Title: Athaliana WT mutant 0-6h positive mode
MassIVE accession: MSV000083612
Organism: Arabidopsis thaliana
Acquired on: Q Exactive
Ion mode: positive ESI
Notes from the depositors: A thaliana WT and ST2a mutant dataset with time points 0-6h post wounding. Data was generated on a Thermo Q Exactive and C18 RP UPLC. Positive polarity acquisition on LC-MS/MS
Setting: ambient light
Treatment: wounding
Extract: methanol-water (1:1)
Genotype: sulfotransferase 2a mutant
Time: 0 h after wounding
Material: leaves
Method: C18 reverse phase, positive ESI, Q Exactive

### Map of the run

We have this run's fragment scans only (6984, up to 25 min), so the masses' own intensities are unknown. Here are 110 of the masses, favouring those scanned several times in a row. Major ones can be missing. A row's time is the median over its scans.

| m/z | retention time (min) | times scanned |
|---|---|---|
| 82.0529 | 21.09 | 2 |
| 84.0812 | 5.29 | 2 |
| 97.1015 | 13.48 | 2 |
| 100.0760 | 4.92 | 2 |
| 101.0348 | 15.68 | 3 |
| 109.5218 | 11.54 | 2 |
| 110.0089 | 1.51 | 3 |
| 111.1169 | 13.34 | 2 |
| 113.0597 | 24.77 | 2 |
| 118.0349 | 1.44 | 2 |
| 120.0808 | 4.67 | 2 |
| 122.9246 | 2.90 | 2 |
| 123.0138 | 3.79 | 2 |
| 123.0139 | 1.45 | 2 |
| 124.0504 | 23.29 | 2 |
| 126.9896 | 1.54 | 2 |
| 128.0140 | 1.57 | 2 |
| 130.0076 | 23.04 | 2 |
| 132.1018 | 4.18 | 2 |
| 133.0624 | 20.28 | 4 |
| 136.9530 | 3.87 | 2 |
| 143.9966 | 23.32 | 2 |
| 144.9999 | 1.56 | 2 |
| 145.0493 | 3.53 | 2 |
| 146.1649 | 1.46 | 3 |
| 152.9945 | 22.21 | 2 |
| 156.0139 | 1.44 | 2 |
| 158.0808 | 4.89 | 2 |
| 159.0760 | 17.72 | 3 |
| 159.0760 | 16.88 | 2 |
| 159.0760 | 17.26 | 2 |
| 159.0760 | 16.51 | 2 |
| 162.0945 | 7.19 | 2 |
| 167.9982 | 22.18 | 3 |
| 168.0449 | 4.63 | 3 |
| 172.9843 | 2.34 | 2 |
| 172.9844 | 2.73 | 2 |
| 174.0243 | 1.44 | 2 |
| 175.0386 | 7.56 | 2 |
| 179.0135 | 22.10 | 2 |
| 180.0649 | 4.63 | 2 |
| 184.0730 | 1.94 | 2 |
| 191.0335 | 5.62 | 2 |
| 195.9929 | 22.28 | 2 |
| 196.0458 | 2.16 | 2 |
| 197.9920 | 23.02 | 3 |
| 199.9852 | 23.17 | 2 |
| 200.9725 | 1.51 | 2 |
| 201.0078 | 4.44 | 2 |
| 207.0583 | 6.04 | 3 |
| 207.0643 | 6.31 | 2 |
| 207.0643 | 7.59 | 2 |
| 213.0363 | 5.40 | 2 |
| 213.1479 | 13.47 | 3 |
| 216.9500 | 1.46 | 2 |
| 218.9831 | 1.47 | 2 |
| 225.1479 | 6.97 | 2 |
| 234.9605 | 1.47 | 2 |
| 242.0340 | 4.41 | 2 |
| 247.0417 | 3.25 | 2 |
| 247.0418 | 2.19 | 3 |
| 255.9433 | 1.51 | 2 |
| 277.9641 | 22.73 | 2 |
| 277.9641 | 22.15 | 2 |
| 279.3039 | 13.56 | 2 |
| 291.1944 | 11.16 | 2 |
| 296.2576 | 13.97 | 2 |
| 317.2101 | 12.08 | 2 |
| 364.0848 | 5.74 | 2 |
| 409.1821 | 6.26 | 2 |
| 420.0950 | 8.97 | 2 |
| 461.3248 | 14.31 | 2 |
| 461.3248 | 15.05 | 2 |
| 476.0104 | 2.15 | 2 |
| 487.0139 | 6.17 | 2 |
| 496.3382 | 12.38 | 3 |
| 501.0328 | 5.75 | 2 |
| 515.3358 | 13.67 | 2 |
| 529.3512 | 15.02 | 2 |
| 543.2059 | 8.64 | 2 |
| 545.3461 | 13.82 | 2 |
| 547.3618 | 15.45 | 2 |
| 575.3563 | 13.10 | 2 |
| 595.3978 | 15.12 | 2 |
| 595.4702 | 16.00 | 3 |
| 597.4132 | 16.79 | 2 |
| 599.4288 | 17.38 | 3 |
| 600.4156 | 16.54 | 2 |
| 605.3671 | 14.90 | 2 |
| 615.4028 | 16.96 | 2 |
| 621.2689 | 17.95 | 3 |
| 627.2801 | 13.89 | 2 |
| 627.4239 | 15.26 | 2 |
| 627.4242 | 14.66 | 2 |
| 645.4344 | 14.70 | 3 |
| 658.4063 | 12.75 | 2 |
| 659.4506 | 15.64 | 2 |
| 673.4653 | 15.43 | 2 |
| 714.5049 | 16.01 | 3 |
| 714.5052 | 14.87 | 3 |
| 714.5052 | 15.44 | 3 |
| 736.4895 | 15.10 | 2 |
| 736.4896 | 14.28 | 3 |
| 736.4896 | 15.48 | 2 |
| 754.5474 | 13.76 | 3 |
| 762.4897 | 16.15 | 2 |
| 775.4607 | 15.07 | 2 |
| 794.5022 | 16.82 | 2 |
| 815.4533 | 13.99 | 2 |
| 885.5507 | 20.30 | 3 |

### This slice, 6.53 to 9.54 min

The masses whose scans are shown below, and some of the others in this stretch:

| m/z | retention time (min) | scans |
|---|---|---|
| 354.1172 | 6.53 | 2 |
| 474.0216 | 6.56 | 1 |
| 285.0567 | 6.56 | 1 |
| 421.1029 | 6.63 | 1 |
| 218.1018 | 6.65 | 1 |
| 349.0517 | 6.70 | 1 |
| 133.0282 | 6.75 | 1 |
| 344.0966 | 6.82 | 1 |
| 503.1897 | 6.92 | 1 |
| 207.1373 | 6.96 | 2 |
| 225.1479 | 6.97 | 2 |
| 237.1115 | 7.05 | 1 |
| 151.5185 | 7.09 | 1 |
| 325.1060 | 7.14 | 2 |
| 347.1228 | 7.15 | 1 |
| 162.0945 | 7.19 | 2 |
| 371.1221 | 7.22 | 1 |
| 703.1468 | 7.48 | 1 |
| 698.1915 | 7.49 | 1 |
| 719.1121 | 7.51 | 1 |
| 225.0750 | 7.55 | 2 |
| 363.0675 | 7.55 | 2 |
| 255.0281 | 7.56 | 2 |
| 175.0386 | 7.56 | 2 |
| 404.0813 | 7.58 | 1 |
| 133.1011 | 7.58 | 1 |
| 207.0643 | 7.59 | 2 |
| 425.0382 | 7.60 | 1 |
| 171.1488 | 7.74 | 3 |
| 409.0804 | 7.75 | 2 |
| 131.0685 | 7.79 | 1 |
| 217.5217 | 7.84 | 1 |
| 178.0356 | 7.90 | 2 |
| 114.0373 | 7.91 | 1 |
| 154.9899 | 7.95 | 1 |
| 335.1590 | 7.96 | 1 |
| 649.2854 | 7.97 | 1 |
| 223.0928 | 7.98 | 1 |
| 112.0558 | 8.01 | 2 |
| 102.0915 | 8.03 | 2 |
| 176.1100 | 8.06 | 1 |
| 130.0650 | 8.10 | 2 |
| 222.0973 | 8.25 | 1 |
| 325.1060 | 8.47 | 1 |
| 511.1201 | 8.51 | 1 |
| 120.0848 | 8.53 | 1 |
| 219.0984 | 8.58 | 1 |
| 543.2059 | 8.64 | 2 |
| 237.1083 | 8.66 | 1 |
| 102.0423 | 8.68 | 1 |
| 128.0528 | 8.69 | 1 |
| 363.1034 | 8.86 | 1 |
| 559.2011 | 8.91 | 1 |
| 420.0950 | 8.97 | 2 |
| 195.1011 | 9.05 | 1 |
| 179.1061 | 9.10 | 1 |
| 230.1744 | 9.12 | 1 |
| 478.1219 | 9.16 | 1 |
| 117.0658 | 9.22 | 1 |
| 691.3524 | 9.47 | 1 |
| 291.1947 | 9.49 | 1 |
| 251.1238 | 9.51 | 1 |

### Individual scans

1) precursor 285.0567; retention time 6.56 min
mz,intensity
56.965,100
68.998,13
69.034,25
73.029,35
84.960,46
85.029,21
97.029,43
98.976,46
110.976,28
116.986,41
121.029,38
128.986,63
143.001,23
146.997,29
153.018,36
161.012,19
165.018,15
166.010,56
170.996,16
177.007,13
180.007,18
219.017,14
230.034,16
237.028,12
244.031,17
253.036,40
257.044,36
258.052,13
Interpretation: By mass alone: 97.029 C5H5O2+, 85.029 C4H5O2+, 73.029 C3H5O2+, 69.034 C4H5O+. No formula scored well. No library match.

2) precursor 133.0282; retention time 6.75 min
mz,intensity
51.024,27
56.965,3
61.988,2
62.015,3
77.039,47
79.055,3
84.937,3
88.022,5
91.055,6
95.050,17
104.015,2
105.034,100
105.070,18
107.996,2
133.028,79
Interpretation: The ion is C8H5O2+. Estimated probability 1.00.
Chance of each structure: 2-carboxybenzaldehyde, O=Cc1ccccc1C(=O)O as [M+H-H2O]+, p=0.03; pentalene-1,6-dione, O=c1ccc2ccc(=O)c1=2 as [M+H]+, p=0.03; bicyclo[4.2.0]octa-1(8),3,5-triene-2,7-dione, O=c1cccc2c(=O)cc1-2 as [M+H]+, p=0.03; pentalene-1,4-dione, O=c1ccc2c(=O)ccc1=2 as [M+H]+, p=0.03; none of these, p=0.88
Peak assignments: m/z 51.024 C4H3+ (loss of C4H2O2); m/z 77.039 C6H5+ (loss of C2O2); m/z 105.034 C7H5O+ (loss of CO); m/z 133.028 C8H5O2+ (precursor)

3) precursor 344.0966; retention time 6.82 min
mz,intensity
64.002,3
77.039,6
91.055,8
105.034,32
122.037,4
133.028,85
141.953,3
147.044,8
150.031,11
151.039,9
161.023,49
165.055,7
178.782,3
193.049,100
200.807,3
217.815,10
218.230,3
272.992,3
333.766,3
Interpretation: The ion is C14H18NO9+. Estimated probability 1.00. Likely class: Cinnamic acids and derivatives.
Peak assignments: m/z 77.039 C6H5+; m/z 91.055 C7H7+; m/z 105.034 C7H5O+; m/z 133.028 C8H5O2+; m/z 147.044 C9H7O2+; m/z 150.031 C8H6O3+•; m/z 151.039 C8H7O3+; m/z 161.023 C9H5O3+; m/z 165.055 C9H9O3+; m/z 193.049 C10H9O4+

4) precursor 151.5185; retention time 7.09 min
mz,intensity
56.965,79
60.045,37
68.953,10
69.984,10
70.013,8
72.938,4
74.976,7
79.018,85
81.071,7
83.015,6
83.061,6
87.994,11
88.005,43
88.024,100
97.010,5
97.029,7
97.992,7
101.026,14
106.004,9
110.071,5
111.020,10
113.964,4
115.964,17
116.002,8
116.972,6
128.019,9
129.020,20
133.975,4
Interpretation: No formula scored well. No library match.

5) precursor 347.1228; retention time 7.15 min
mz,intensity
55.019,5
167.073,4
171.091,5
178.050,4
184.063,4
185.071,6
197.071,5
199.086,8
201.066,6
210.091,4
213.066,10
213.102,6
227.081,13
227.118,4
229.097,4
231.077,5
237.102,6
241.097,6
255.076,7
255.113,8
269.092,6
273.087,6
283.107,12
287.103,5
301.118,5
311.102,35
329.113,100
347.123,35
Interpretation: Ion C17H19N2O6+, likely [M+H]+ of C17H18N2O6; structure open. Estimated probability 0.89.
Peak assignments: m/z 55.019 C3H3O+; m/z 171.091 C11H11N2+; m/z 185.071 C11H9N2O+; m/z 197.071 C12H9N2O+; m/z 199.086 C12H11N2O+; m/z 201.066 C11H9N2O2+; m/z 213.066 C12H9N2O2+; m/z 213.102 C13H13N2O+; m/z 227.081 C13H11N2O2+; m/z 227.118 C14H15N2O+; m/z 231.077 C12H11N2O3+; m/z 237.102 C15H13N2O+; m/z 241.097 C14H13N2O2+; m/z 255.076 C14H11N2O3+ (loss of C3H8O3); m/z 255.113 C15H15N2O2+ (loss of C2H4O4); m/z 269.092 C15H13N2O3+ (loss of C2H6O3); m/z 273.087 C14H13N2O4+ (loss of C3H6O2); m/z 283.107 C16H15N2O3+ (loss of CH2O2 + H2O); m/z 287.103 C15H15N2O4+ (loss of C2H4O2); m/z 301.118 C16H17N2O4+ (loss of CH2O2); m/z 311.102 C17H15N2O4+ (loss of 2 H2O); m/z 329.113 C17H17N2O5+ (loss of H2O); m/z 347.123 C17H19N2O6+ (precursor)

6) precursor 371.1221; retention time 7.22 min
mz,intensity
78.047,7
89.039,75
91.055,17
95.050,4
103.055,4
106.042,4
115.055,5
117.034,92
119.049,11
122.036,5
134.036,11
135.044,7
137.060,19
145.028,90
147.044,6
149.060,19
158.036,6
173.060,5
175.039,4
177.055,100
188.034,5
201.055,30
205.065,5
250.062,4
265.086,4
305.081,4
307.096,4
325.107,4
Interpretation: Ion formula probably C19H19N2O6+. Estimated probability 0.82.
Peak assignments: m/z 89.039 C7H5+; m/z 91.055 C7H7+; m/z 95.050 C6H7O+; m/z 103.055 C8H7+; m/z 115.055 C9H7+; m/z 117.034 C8H5O+; m/z 119.049 C8H7O+; m/z 134.036 C8H6O2+•; m/z 135.044 C8H7O2+; m/z 137.060 C8H9O2+; m/z 145.028 C9H5O2+; m/z 147.044 C9H7O2+; m/z 149.060 C9H9O2+; m/z 173.060 C11H9O2+; m/z 177.055 C10H9O3+; m/z 188.034 C10H6NO3+; m/z 201.055 C12H9O3+; m/z 205.065 C15H9O+; m/z 265.086 C17H13O3+

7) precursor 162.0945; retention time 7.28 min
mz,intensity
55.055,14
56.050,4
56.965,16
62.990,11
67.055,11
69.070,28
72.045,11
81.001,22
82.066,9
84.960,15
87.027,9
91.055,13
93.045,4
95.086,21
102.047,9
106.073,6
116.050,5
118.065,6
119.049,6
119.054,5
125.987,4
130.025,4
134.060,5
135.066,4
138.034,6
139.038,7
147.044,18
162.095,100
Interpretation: Ion formula probably C7H16NOS+.

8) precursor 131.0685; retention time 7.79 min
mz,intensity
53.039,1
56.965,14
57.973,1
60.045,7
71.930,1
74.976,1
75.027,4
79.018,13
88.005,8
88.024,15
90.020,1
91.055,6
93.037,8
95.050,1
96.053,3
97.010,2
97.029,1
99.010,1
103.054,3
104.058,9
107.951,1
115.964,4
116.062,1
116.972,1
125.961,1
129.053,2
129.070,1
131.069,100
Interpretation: Losses from the precursor: HCN to 104.058. By mass alone: 60.045 C2H6NO+. No formula scored well. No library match.

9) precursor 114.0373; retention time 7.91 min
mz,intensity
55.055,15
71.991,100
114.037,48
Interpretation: Likely 3-Butenyl isothiocyanate, C=CCCN=C=S (C5H7NS, [M+H]+). Estimated probability 0.79.
Chance of each structure for C5H7NS [M+H]+: 3-Butenyl isothiocyanate, C=CCCN=C=S, p=0.79; none of these, p=0.21
Peak assignments: m/z 55.055 C4H7+ (piece *CCC=C); m/z 71.991 C2H2NS+ (loss of C3H6); m/z 114.037 C5H8NS+ (precursor)

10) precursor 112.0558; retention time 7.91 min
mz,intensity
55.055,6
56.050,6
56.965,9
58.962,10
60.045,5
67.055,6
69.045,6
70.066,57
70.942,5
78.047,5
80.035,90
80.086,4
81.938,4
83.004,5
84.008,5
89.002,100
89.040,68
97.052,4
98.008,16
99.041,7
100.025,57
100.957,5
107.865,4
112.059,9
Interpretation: No formula scored well. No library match.

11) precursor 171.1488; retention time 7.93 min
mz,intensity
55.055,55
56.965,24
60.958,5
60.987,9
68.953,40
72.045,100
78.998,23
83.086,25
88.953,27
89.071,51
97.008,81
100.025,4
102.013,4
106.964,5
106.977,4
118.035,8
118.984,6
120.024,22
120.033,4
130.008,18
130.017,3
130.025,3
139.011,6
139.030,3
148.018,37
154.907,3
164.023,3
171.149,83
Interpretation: Tentatively 3-Cyclohexyl-1,1-dimethylurea, CN(C)C(=O)NC1CCCCC1 (C9H18N2O, [M+H]+).

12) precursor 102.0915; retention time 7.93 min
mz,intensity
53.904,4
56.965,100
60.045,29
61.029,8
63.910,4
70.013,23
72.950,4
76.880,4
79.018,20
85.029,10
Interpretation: Ion formula probably C5H12NO+. This spectrum alone may not be enough to confirm it. Some main peaks are unassigned, so the spectrum may be mixed.

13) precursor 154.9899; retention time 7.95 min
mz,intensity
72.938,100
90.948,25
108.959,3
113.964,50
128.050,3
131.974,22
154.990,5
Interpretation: Reads as inorganic or metal-containing ion. Estimated probability 0.80.

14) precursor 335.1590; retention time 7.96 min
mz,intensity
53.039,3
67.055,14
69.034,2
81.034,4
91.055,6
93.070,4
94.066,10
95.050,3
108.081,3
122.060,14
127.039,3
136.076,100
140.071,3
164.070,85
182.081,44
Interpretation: Ion formula probably C17H23N2O5+. This spectrum alone may not be enough to confirm it. Estimated probability 0.57.
Peak assignments: m/z 67.055 C5H7+; m/z 81.034 C5H5O+; m/z 91.055 C7H7+; m/z 94.066 C6H8N+; m/z 122.060 C7H8NO+; m/z 136.076 C8H10NO+; m/z 164.070 C9H10NO2+; m/z 182.081 C9H12NO3+

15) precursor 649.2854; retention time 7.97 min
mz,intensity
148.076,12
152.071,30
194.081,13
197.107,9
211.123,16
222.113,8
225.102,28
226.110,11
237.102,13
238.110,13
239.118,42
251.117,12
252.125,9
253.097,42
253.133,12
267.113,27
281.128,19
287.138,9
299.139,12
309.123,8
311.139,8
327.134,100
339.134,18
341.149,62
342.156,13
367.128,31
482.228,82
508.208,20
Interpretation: Ion formula probably C34H41N4O9+. Estimated probability 0.60.
Peak assignments: m/z 148.076 C9H10NO+; m/z 152.071 C8H10NO2+; m/z 194.081 C10H12NO3+; m/z 197.107 C13H13N2+; m/z 211.123 C14H15N2+; m/z 222.113 C12H16NO3+; m/z 225.102 C14H13N2O+; m/z 226.110 C14H14N2O+•; m/z 237.102 C15H13N2O+; m/z 238.110 C15H14N2O+•; m/z 239.118 C15H15N2O+; m/z 251.117 C16H15N2O+; m/z 253.097 C15H13N2O2+; m/z 253.133 C16H17N2O+; m/z 267.113 C16H15N2O2+; m/z 281.128 C17H17N2O2+; m/z 299.139 C17H19N2O3+; m/z 309.123 C18H17N2O3+; m/z 311.139 C18H19N2O3+; m/z 327.134 C18H19N2O4+; m/z 339.134 C19H19N2O4+; m/z 341.149 C19H21N2O4+; m/z 342.156 C16H24NO7+; m/z 367.128 C20H19N2O5+; m/z 482.228 C26H32N3O6+; m/z 508.208 C27H30N3O7+

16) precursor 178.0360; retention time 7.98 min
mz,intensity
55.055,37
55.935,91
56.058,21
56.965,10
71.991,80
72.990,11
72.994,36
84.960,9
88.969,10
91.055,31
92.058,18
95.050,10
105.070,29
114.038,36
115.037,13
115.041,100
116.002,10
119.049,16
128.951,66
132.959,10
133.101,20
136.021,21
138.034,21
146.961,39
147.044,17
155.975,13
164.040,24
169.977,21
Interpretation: Ion formula probably C6H12NOS2+. This scan alone may not settle the call. Some main peaks are unassigned, so the spectrum may be mixed.

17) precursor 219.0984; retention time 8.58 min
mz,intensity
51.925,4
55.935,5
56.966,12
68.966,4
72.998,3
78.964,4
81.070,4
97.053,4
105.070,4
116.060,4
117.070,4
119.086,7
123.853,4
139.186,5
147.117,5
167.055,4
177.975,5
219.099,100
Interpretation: The ion is C11H16NaO3+. Another ion of the same compound would help confirm this.

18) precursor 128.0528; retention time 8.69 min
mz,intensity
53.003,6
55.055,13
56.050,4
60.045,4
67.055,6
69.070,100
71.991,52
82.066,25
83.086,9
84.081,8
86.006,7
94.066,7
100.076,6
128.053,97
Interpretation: The ion is C6H10NS+. Estimated probability 1.00. Likely class: Isothiocyanates. Possibly formed in the source.
Peak assignments: m/z 55.055 C4H7+ (loss of C2H3NS); m/z 67.055 C5H7+ (loss of CH3NS); m/z 69.070 C5H9+ (loss of CHNS); m/z 71.991 C2H2NS+ (loss of C4H8); m/z 82.066 C5H8N+ (loss of CH2S); m/z 84.081 C5H10N+ (loss of CS); m/z 86.006 C3H4NS+ (loss of C3H6); m/z 94.066 C6H8N+ (loss of H2S); m/z 128.053 C6H10NS+ (precursor)

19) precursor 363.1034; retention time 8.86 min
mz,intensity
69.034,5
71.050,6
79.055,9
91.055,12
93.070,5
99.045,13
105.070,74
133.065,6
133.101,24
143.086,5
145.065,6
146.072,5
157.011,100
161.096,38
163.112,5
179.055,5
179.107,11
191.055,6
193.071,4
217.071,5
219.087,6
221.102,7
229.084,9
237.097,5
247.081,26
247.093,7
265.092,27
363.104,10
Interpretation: By mass alone: 143.086 C11H11+, 133.101 C10H13+, 105.070 C8H9+, 99.045 C5H7O2+, 91.055 C7H7+, 79.055 C6H7+, 71.050 C4H7O+. Formula candidates: C16H20NaO8+ 0.18. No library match.

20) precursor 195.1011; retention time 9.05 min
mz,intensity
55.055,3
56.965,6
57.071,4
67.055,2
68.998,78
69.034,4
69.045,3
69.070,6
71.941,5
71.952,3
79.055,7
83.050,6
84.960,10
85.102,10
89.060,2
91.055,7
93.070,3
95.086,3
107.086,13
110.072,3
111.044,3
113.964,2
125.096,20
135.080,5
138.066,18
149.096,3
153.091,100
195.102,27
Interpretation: The ion is C11H15O3+. Estimated probability 1.00.
Peak assignments: m/z 68.998 C3HO2+; m/z 69.070 C5H9+; m/z 79.055 C6H7+; m/z 83.050 C5H7O+; m/z 91.055 C7H7+; m/z 107.086 C8H11+ (loss of C3H4O3); m/z 125.096 C8H13O+ (loss of C3H2O2); m/z 135.080 C9H11O+ (loss of C2H4O2); m/z 153.091 C9H13O2+ (loss of C2H2O); m/z 195.102 C11H15O3+ (precursor)

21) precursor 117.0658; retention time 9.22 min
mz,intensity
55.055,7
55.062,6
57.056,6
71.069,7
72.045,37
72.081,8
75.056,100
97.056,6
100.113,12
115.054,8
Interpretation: Ion formula probably C4H9N2O2+. Another ion of the same compound would help confirm this. Estimated probability 0.88.
Peak assignments: m/z 72.045 C3H6NO+ (loss of CH3NO); m/z 75.056 C2H7N2O+ (loss of C2H2O)

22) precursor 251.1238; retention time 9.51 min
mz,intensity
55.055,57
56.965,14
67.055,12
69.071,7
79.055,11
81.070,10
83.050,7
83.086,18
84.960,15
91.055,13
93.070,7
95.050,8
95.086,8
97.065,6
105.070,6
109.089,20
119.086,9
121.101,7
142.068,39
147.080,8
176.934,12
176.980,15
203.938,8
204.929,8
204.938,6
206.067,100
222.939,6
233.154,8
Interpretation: Losses from the precursor: C2H7N to 206.067. By mass alone: 121.101 C9H13+, 97.065 C6H9O+, 95.086 C7H11+, 95.050 C6H7O+, 93.070 C7H9+, 91.055 C7H7+, 83.086 C6H11+, 83.050 C5H7O+, 81.070 C6H9+, 79.055 C6H7+, 69.071 C5H9+, 67.055 C5H7+, 55.055 C4H7+. Formula candidates: C10H23N2OS2+ 0.30. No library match.

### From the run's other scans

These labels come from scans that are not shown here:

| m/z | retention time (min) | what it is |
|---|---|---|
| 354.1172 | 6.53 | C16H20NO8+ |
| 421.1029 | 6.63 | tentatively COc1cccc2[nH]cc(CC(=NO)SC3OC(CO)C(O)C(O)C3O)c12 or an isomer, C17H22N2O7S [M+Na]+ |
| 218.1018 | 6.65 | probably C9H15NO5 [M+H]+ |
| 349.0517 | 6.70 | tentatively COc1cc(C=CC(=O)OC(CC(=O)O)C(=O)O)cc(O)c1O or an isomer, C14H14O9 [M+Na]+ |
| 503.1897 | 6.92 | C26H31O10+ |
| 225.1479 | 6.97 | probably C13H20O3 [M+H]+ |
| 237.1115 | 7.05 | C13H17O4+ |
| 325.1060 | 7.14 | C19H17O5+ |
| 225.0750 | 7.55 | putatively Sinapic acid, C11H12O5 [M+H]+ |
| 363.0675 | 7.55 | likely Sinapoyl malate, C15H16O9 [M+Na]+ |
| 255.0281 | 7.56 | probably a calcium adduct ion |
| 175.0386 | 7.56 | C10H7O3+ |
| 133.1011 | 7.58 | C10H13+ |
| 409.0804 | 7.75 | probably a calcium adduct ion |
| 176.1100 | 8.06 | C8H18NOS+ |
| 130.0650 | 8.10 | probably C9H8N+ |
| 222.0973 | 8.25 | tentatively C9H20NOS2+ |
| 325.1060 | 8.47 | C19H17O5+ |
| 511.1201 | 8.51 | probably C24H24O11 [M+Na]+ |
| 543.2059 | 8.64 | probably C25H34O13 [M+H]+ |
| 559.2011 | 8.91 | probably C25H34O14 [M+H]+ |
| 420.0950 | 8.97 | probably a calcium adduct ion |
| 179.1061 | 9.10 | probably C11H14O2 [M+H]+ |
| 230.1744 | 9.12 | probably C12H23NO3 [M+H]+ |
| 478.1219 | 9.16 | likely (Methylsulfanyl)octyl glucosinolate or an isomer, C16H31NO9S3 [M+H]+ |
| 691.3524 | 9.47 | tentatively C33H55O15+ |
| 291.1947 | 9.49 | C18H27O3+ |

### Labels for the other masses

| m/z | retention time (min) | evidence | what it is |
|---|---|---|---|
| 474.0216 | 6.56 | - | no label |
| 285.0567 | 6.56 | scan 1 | no label |
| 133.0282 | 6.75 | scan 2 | C8H5O2+ |
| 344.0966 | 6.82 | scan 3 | C14H18NO9+ |
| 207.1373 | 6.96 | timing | probably [M+H-H2O]+ of the molecule that gives 225.1479 (C13H20O3) |
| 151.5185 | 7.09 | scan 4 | no label |
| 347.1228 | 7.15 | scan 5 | probably C17H18N2O6 [M+H]+ |
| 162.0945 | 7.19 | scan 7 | tentatively C7H16NOS+ |
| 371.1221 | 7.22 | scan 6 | tentatively C19H19N2O6+ |
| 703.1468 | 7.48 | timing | probably [2M+Na]+ of the molecule that gives 363.0675 (likely Sinapoyl malate) |
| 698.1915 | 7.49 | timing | probably [2M+NH4]+ of the molecule that gives 363.0675 (likely Sinapoyl malate) |
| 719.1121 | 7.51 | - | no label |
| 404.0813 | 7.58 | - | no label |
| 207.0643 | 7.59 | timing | probably [M+H-H2O]+ of the molecule that gives 225.0750 (putatively Sinapic acid) |
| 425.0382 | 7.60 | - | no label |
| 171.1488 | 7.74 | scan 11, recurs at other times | tentatively 3-Cyclohexyl-1,1-dimethylurea, C9H18N2O [M+H]+ (perhaps background, or a peak's tail) |
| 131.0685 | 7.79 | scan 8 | no label |
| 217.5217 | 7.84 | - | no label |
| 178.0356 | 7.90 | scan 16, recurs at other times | tentatively C6H12NOS2+ (the spectrum may be mixed) (perhaps background, or a peak's tail) |
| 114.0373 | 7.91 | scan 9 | likely 3-Butenyl isothiocyanate, C5H7NS [M+H]+ |
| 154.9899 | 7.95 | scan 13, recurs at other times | probably an inorganic or metal-containing ion (perhaps background, or a peak's tail) |
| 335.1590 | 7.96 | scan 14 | tentatively C17H23N2O5+ |
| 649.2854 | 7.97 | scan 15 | tentatively C34H41N4O9+ |
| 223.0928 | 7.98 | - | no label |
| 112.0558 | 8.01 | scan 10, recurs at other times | no label (perhaps background, or a peak's tail) |
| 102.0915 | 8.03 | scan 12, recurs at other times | tentatively C5H12NO+ (the spectrum may be mixed) (perhaps background, or a peak's tail) |
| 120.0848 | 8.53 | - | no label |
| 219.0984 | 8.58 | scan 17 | probably C11H16NaO3+ |
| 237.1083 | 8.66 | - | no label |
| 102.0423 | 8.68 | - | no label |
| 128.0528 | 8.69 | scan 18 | C6H10NS+ |
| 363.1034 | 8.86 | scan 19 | no label |
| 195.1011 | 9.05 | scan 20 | C11H15O3+ |
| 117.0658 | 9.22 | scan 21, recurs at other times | tentatively C4H9N2O2+ (perhaps background, or a peak's tail) |
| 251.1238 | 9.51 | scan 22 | no label |

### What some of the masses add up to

- At 6.97 min, 2 masses probably come from one molecule, C13H20O3: 225.1479 [M+H]+ and 207.1373 [M+H-H2O]+.
- At 7.55 min, 2 masses probably come from one molecule, putatively Sinapic acid (C11H12O5): 225.0750 [M+H]+ and 207.0643 [M+H-H2O]+.
- At 7.55 min, 3 masses probably come from one molecule, likely Sinapoyl malate (C15H16O9): 363.0675 [M+Na]+, 703.1468 [2M+Na]+ and 698.1915 [2M+NH4]+.